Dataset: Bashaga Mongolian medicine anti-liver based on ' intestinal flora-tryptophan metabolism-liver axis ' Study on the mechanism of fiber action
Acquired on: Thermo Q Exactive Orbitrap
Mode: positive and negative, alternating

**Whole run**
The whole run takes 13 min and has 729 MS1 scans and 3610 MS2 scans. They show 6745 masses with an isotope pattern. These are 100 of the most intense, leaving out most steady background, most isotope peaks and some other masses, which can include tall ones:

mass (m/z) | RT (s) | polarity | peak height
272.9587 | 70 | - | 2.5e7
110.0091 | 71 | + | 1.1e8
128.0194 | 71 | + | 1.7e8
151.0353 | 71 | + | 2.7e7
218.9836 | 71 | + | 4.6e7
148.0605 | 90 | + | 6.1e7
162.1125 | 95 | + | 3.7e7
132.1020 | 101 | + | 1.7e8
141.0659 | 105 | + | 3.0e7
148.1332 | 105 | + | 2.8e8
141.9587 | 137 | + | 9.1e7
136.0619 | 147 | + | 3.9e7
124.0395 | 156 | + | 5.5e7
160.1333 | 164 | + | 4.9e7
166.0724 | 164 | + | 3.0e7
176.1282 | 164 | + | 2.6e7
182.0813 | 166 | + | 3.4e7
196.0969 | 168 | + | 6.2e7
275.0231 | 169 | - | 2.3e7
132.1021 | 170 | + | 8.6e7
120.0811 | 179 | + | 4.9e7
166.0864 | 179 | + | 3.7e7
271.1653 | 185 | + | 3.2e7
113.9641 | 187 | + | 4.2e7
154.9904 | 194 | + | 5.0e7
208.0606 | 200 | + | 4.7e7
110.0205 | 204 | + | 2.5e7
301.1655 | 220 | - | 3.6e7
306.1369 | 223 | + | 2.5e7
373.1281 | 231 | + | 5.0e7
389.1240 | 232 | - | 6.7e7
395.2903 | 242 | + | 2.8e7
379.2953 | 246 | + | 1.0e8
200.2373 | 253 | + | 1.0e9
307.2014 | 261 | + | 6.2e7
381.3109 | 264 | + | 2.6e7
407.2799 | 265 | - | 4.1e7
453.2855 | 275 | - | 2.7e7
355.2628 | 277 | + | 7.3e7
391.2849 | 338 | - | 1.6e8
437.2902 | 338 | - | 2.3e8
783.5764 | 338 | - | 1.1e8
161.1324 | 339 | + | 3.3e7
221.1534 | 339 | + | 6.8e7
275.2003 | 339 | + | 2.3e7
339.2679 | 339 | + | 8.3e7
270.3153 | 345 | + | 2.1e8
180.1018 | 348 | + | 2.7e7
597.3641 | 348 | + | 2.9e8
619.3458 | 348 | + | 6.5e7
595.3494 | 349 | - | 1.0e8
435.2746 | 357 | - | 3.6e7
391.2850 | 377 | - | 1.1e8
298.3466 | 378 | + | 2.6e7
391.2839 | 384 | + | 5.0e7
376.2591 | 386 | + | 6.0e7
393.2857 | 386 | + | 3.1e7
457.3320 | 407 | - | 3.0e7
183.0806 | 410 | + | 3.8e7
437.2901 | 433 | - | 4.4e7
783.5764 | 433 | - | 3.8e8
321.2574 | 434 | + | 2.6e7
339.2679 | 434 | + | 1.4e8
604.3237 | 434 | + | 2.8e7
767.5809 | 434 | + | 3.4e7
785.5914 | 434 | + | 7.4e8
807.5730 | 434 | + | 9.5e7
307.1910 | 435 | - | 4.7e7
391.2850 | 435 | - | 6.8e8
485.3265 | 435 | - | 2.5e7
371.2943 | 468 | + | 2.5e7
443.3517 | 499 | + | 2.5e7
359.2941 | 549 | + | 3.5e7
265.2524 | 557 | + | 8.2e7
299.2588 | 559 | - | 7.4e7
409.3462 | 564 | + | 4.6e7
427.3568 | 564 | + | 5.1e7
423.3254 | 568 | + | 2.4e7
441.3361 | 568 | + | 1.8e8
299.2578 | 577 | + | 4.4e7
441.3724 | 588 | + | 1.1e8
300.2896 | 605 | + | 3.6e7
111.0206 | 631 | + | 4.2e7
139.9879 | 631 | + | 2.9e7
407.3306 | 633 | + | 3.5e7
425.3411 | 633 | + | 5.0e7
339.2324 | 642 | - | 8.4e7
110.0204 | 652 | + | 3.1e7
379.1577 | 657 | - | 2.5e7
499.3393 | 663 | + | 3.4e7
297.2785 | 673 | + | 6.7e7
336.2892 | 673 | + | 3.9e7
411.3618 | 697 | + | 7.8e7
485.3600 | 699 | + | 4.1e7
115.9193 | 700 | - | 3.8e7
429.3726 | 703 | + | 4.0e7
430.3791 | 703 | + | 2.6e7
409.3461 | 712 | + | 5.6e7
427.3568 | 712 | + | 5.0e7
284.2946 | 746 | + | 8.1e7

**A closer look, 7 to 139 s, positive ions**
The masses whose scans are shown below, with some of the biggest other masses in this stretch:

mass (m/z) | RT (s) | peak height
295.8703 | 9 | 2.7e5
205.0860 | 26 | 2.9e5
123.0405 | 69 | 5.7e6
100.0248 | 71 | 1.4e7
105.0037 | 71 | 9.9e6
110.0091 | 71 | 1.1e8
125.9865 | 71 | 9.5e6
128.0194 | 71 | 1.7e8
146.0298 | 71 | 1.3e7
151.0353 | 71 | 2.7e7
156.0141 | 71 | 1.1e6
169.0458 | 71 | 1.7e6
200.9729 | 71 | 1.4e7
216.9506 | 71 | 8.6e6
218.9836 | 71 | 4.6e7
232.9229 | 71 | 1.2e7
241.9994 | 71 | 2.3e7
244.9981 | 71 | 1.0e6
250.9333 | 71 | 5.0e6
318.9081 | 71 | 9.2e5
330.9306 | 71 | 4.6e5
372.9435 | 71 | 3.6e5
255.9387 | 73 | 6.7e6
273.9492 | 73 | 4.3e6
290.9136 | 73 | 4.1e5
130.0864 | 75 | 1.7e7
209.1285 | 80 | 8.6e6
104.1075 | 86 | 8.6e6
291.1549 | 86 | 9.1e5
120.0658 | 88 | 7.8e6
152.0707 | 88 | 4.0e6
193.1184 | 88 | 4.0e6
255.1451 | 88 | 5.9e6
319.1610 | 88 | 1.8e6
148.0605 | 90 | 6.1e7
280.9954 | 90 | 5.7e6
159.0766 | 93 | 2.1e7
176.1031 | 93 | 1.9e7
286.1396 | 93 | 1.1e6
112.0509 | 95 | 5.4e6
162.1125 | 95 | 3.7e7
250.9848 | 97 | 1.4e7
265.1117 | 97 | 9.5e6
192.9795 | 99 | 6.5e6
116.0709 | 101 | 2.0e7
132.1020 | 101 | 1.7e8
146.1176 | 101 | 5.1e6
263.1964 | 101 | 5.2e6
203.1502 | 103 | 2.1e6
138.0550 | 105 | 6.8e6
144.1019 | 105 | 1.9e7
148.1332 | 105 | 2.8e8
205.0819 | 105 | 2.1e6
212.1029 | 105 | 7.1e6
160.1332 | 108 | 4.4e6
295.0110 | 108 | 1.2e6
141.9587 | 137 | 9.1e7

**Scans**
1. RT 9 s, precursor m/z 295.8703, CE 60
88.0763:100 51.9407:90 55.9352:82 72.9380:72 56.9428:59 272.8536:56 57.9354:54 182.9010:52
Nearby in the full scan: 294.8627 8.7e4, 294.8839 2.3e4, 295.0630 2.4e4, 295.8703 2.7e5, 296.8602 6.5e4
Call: Likely inorganic or metal-containing ion. Confidence 0.65.

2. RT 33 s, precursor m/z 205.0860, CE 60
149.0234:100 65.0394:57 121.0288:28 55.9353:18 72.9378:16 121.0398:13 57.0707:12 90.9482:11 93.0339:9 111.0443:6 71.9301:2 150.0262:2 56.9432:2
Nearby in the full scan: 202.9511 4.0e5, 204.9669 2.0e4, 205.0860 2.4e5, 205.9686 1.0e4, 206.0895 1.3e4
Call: Tentatively Monobutyl phthalate, CCCCOC(=O)c1ccccc1C(=O)O (C12H14O4, [M+H-H2O]+). Confidence 0.60. Likely class: Benzene and substituted derivatives.
Possible structures for C12H14O4 [M+H-H2O]+ (probability):
Monobutyl phthalate, CCCCOC(=O)c1ccccc1C(=O)O 0.60
something else 0.40
Assigned peaks:
57.0707 C4H9+
65.0394 C5H5+
93.0339 C6H5O+
111.0443 C6H7O2+
121.0288 C7H5O2+
149.0234 C8H5O3+

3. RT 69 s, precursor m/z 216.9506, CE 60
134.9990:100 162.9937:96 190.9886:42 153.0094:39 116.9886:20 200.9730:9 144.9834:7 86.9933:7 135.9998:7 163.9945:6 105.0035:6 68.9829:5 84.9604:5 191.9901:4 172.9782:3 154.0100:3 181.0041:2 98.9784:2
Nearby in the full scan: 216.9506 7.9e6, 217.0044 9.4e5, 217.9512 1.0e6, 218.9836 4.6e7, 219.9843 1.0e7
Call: Likely inorganic or metal-containing ion. A better scan would help confirm this. Confidence 0.78.

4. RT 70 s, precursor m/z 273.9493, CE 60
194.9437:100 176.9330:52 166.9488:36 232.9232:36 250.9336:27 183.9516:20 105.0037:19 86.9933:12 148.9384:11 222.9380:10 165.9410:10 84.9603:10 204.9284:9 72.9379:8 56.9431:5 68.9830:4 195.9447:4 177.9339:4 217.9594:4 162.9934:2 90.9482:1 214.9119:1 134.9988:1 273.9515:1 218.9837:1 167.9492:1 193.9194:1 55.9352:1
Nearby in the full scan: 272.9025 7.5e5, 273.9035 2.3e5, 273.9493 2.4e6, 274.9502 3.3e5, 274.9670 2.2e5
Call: Likely inorganic or metal-containing ion. Confidence 0.80.

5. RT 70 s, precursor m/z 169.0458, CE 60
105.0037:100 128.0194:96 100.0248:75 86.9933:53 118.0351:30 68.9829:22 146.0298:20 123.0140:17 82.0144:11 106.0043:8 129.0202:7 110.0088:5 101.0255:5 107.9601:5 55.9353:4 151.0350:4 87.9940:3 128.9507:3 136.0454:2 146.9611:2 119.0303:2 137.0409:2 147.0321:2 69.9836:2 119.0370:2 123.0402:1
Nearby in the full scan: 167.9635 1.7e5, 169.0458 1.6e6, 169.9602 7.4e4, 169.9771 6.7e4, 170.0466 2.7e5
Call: Reads as magnesium adduct ion (MgC5H9N2O3+). Confidence 0.85.

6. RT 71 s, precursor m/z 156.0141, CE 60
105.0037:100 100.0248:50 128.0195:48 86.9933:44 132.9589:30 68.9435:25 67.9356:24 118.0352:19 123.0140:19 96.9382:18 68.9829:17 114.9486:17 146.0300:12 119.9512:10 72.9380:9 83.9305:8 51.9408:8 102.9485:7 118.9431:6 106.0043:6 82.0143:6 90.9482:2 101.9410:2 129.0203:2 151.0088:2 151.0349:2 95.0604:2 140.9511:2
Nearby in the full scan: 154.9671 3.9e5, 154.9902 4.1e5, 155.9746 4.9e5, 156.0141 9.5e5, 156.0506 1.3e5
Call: Reads as magnesium adduct ion (MgC4H6NO4+). Confidence 0.90.

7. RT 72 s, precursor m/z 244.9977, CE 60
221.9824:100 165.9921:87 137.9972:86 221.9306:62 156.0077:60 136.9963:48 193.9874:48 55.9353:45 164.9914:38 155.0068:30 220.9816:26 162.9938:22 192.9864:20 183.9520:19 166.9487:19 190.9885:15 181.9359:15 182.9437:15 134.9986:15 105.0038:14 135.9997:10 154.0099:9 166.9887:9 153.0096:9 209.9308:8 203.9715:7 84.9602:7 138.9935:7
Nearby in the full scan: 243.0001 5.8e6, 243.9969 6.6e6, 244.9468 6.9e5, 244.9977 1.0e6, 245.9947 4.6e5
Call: Likely inorganic or metal-containing ion. A better scan would help confirm this. Confidence 0.78.

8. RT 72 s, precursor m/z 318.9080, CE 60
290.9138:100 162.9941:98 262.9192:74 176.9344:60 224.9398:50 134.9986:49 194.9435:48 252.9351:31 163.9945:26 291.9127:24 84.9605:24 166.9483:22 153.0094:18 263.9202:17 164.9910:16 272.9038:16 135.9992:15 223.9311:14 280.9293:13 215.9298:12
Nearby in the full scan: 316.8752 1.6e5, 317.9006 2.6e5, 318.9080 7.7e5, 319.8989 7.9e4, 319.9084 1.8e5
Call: Likely inorganic or metal-containing ion. Confidence 0.80.

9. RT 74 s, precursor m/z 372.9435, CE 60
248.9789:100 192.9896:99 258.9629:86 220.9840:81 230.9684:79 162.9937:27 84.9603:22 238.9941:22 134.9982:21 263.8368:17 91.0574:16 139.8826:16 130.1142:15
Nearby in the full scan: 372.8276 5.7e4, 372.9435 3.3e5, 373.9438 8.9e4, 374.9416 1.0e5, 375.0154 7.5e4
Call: Likely inorganic or metal-containing ion. Confidence 0.80.

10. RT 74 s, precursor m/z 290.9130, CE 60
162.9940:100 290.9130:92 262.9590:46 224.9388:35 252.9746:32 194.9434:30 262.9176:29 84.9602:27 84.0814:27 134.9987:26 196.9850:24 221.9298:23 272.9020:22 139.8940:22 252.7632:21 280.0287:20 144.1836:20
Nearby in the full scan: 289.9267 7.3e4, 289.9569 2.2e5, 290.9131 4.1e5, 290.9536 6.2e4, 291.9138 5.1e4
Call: Likely inorganic or metal-containing ion. Confidence 0.65.

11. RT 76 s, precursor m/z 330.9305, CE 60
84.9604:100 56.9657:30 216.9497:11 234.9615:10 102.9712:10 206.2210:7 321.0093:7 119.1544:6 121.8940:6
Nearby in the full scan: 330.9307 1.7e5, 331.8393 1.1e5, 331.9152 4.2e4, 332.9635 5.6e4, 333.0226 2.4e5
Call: Likely inorganic or metal-containing ion. Confidence 0.80.

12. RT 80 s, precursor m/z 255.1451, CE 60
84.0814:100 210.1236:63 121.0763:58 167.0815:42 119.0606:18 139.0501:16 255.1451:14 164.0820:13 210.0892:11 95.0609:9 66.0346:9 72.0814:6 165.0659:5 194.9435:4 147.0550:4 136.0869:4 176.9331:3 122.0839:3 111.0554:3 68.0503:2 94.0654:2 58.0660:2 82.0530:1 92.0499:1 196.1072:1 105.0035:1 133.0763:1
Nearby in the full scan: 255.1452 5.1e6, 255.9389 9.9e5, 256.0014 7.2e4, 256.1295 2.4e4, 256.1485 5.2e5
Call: The ion is C11H19N4O3+. Confidence 0.91.
Assigned peaks:
66.0346 C4H4N+
72.0814 C4H10N+
84.0814 C5H10N+
95.0609 C5H7N2+
119.0606 C7H7N2+
121.0763 C7H9N2+
139.0501 C6H7N2O2+
164.0820 C8H10N3O+
165.0659 C8H9N2O2+
167.0815 C8H11N2O2+
210.1236 C10H16N3O2+
255.1451 precursor

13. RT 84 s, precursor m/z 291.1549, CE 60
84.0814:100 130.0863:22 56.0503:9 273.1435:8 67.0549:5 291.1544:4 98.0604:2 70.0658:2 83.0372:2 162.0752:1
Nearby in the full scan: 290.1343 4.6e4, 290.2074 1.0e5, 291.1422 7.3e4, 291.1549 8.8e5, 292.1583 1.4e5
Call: The ion is C12H23N2O6+. Confidence 0.99.
Assigned peaks:
56.0503 C3H6N+
67.0549 C5H7+
84.0814 C5H10N+
130.0863 C6H12NO2+
291.1544 precursor

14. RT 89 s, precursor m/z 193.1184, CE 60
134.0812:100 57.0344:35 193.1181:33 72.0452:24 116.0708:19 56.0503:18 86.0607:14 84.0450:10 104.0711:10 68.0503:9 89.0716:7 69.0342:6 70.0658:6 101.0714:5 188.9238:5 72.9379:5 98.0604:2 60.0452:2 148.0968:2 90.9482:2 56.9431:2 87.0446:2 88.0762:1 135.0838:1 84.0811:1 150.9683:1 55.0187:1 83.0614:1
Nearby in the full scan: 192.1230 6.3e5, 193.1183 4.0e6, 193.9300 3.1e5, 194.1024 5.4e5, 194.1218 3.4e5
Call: Ion C7H17N2O4+, likely [M+H]+ of C7H16N2O4; structure open. Confidence 0.97. Likely class: Carboxylic acids and derivatives.
Possible structures for C7H16N2O4 [M+H]+ (probability):
NC(=O)CCNC(CO)(CO)CO 0.49
something else 0.51
Assigned peaks:
56.0503 C3H6N+
57.0344 C3H5O+
68.0503 C4H6N+
69.0342 C4H5O+
70.0658 C4H8N+
72.0452 C3H6NO+
84.0450 C4H6NO+
86.0607 C4H8NO+
89.0716 C3H9N2O+
101.0714 C4H9N2O+
104.0711 C4H10NO2+
116.0708 C5H10NO2+
134.0812 C5H12NO3+
193.1181 precursor

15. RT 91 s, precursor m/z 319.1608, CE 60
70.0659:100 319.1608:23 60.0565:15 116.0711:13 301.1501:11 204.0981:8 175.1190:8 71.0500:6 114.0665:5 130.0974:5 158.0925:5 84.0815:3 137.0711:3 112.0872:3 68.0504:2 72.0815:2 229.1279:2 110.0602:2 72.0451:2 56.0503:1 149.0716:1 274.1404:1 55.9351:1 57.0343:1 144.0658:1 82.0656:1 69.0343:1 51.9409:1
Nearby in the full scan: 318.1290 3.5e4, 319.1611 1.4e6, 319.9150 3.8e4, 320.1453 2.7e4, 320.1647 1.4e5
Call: Ion C12H23N4O6+, likely [M+H]+ of C12H22N4O6; structure open. Confidence 0.81. Likely class: Carboxylic acids and derivatives.
Possible structures for C12H22N4O6 [M+H]+ (probability):
Imidazolone A, NC(CCCN=C1NC(=O)C(CC(O)C(O)CO)N1)C(=O)O 0.21
NC1=NC(CC(O)C(O)CO)C(=O)N1CCCC(N)C(=O)O 0.10
NC(CCCN=C1NC(C(=O)O)CC(C(O)CO)N1)C(=O)O (in silico) 0.03
NC(CCCN=C1NCC(C(=O)C(O)C(O)CO)N1)C(=O)O (in silico) 0.03
something else 0.63
Assigned peaks:
70.0659 C4H8N+
71.0500 C4H7O+
114.0665 C4H8N3O+
116.0711 C5H10NO2+
130.0974 C5H12N3O+
158.0925 C6H12N3O2+
175.1190 C6H15N4O2+
204.0981 C7H14N3O4+
319.1608 precursor

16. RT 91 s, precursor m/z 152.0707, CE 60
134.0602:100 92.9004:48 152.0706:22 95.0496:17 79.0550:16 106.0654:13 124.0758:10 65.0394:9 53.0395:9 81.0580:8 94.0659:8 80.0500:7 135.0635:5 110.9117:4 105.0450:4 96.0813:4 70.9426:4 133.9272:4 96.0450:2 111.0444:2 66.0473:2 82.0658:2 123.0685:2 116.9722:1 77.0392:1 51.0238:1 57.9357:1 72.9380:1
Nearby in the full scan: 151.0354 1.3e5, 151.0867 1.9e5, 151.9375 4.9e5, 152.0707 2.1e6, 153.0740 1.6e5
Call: Ion C8H10NO2+, likely [M+H]+ of C8H9NO2; structure open. Confidence 0.95.
Assigned peaks:
53.0395 C4H5+
65.0394 C5H5+
79.0550 C6H7+
80.0500 C5H6N+
94.0659 C6H8N+
95.0496 C6H7O+
106.0654 C7H8N+
124.0758 C7H10NO+
134.0602 C8H8NO+
152.0706 precursor

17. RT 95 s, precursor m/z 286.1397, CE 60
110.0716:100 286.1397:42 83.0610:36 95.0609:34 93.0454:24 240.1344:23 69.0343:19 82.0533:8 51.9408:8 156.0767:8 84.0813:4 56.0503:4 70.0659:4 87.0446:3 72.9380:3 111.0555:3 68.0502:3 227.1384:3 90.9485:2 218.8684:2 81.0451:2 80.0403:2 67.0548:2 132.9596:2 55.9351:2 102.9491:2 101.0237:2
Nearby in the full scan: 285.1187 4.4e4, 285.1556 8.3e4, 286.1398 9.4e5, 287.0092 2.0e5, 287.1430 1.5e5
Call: Ion C12H20N3O5+, likely [M+H]+ of C12H19N3O5; structure open. Confidence 0.95. Likely class: Carboxylic acids and derivatives.
Assigned peaks:
56.0503 C3H6N+
69.0343 C4H5O+
83.0610 C4H7N2+
84.0813 C5H10N+
93.0454 C5H5N2+
95.0609 C5H7N2+
110.0716 C5H8N3+
156.0767 C6H10N3O2+
240.1344 C11H18N3O3+
286.1397 precursor

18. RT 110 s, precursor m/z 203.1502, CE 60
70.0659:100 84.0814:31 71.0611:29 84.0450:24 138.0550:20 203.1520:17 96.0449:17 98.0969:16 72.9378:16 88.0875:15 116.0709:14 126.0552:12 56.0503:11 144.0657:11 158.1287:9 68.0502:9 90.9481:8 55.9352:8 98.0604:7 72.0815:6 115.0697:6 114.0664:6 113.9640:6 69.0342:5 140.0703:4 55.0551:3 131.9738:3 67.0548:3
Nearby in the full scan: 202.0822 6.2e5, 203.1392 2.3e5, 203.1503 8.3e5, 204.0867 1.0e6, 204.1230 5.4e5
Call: Ion C8H19N4O2+, likely [M+H]+ of C8H18N4O2; structure open. Confidence 0.84. Likely class: Carboxylic acids and derivatives.
Possible structures for C8H18N4O2 [M+H]+ (probability):
Symmetric dimethylarginine, CN=C(NC)NCCCC(N)C(=O)O 0.33
something else 0.67
Assigned peaks:
56.0503 C3H6N+
68.0502 C4H6N+
69.0342 C4H5O+
70.0659 C4H8N+
71.0611 C3H7N2+
72.0815 C4H10N+
84.0450 C4H6NO+
84.0814 C5H10N+
88.0875 C3H10N3+
96.0449 C5H6NO+
98.0604 C5H8NO+
98.0969 C6H12N+
114.0664 C4H8N3O+
116.0709 C5H10NO2+
158.1287 C7H16N3O+
203.1520 precursor

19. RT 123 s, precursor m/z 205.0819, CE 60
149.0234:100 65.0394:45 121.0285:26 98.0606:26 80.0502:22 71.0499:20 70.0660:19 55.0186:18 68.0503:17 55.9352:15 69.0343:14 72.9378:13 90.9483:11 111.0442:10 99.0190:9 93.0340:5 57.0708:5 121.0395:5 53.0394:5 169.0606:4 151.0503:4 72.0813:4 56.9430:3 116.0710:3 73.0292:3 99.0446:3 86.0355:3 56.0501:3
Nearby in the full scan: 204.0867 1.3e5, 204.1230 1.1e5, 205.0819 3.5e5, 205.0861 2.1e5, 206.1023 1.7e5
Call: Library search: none. No formula scored well. Low-mass fragments fit 111.0442 C6H7O2+, 99.0190 C3H3N2O2+, 98.0606 C5H8NO+, 80.0502 C5H6N+, 71.0499 C4H7O+, 69.0343 C4H5O+, 55.0186 C3H3O+.

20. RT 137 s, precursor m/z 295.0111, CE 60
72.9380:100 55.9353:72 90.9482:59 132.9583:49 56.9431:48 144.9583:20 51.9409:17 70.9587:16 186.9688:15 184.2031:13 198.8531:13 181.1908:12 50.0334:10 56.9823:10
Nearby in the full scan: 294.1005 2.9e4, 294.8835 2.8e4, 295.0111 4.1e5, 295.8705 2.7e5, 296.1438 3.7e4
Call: Likely inorganic or metal-containing ion. Confidence 0.80.

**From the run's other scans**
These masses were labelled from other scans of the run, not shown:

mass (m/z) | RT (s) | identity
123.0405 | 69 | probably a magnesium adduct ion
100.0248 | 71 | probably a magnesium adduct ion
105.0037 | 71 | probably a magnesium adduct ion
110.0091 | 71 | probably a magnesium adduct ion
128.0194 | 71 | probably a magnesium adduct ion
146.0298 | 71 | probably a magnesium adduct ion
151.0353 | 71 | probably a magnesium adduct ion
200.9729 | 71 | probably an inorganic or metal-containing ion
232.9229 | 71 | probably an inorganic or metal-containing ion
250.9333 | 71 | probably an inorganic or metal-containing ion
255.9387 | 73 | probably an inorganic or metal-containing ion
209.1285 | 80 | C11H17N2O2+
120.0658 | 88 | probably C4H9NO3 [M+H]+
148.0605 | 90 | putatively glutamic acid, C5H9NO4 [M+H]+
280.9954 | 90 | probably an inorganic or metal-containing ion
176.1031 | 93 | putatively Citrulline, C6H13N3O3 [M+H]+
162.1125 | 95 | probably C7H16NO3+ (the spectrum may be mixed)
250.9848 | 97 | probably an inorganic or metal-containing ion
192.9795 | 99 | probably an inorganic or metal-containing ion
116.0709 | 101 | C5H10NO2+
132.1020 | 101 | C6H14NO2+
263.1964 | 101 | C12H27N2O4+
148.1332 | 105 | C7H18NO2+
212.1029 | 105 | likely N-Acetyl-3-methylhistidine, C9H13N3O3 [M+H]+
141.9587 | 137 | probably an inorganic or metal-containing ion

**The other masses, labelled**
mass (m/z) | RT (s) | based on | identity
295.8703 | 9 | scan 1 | probably an inorganic or metal-containing ion
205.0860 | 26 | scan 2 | tentatively Monobutyl phthalate, C12H14O4 [M+H-H2O]+, usually a lab contaminant
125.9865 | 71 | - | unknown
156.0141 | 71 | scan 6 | probably a magnesium adduct ion
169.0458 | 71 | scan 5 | probably a magnesium adduct ion
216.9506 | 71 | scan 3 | probably an inorganic or metal-containing ion
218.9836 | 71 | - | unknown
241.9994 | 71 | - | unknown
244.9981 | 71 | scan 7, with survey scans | probably an isotope peak of 241.9994
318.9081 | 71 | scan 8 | probably an inorganic or metal-containing ion
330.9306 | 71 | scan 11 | probably an inorganic or metal-containing ion
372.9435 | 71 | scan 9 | probably an inorganic or metal-containing ion
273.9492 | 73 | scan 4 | probably an inorganic or metal-containing ion
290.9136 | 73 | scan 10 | probably an inorganic or metal-containing ion
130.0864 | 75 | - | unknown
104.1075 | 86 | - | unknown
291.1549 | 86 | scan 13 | C12H23N2O6+
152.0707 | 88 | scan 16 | probably C8H9NO2 [M+H]+
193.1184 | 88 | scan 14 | probably C7H16N2O4 [M+H]+
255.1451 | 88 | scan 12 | C11H19N4O3+
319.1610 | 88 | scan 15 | probably C12H22N4O6 [M+H]+
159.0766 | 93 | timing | probably [M+H-NH3]+ of the molecule that gives 176.1031 (putatively Citrulline)
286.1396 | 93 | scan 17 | probably C12H19N3O5 [M+H]+
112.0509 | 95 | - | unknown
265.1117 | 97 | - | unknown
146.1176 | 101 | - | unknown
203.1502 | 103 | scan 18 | probably C8H18N4O2 [M+H]+
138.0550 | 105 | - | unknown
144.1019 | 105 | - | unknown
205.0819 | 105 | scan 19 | unknown
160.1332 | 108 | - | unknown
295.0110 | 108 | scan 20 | probably an inorganic or metal-containing ion

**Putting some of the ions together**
- At 93 s, 2 masses probably come from one molecule, putatively Citrulline (C6H13N3O3): 176.1031 [M+H]+ and 159.0766 [M+H-NH3]+.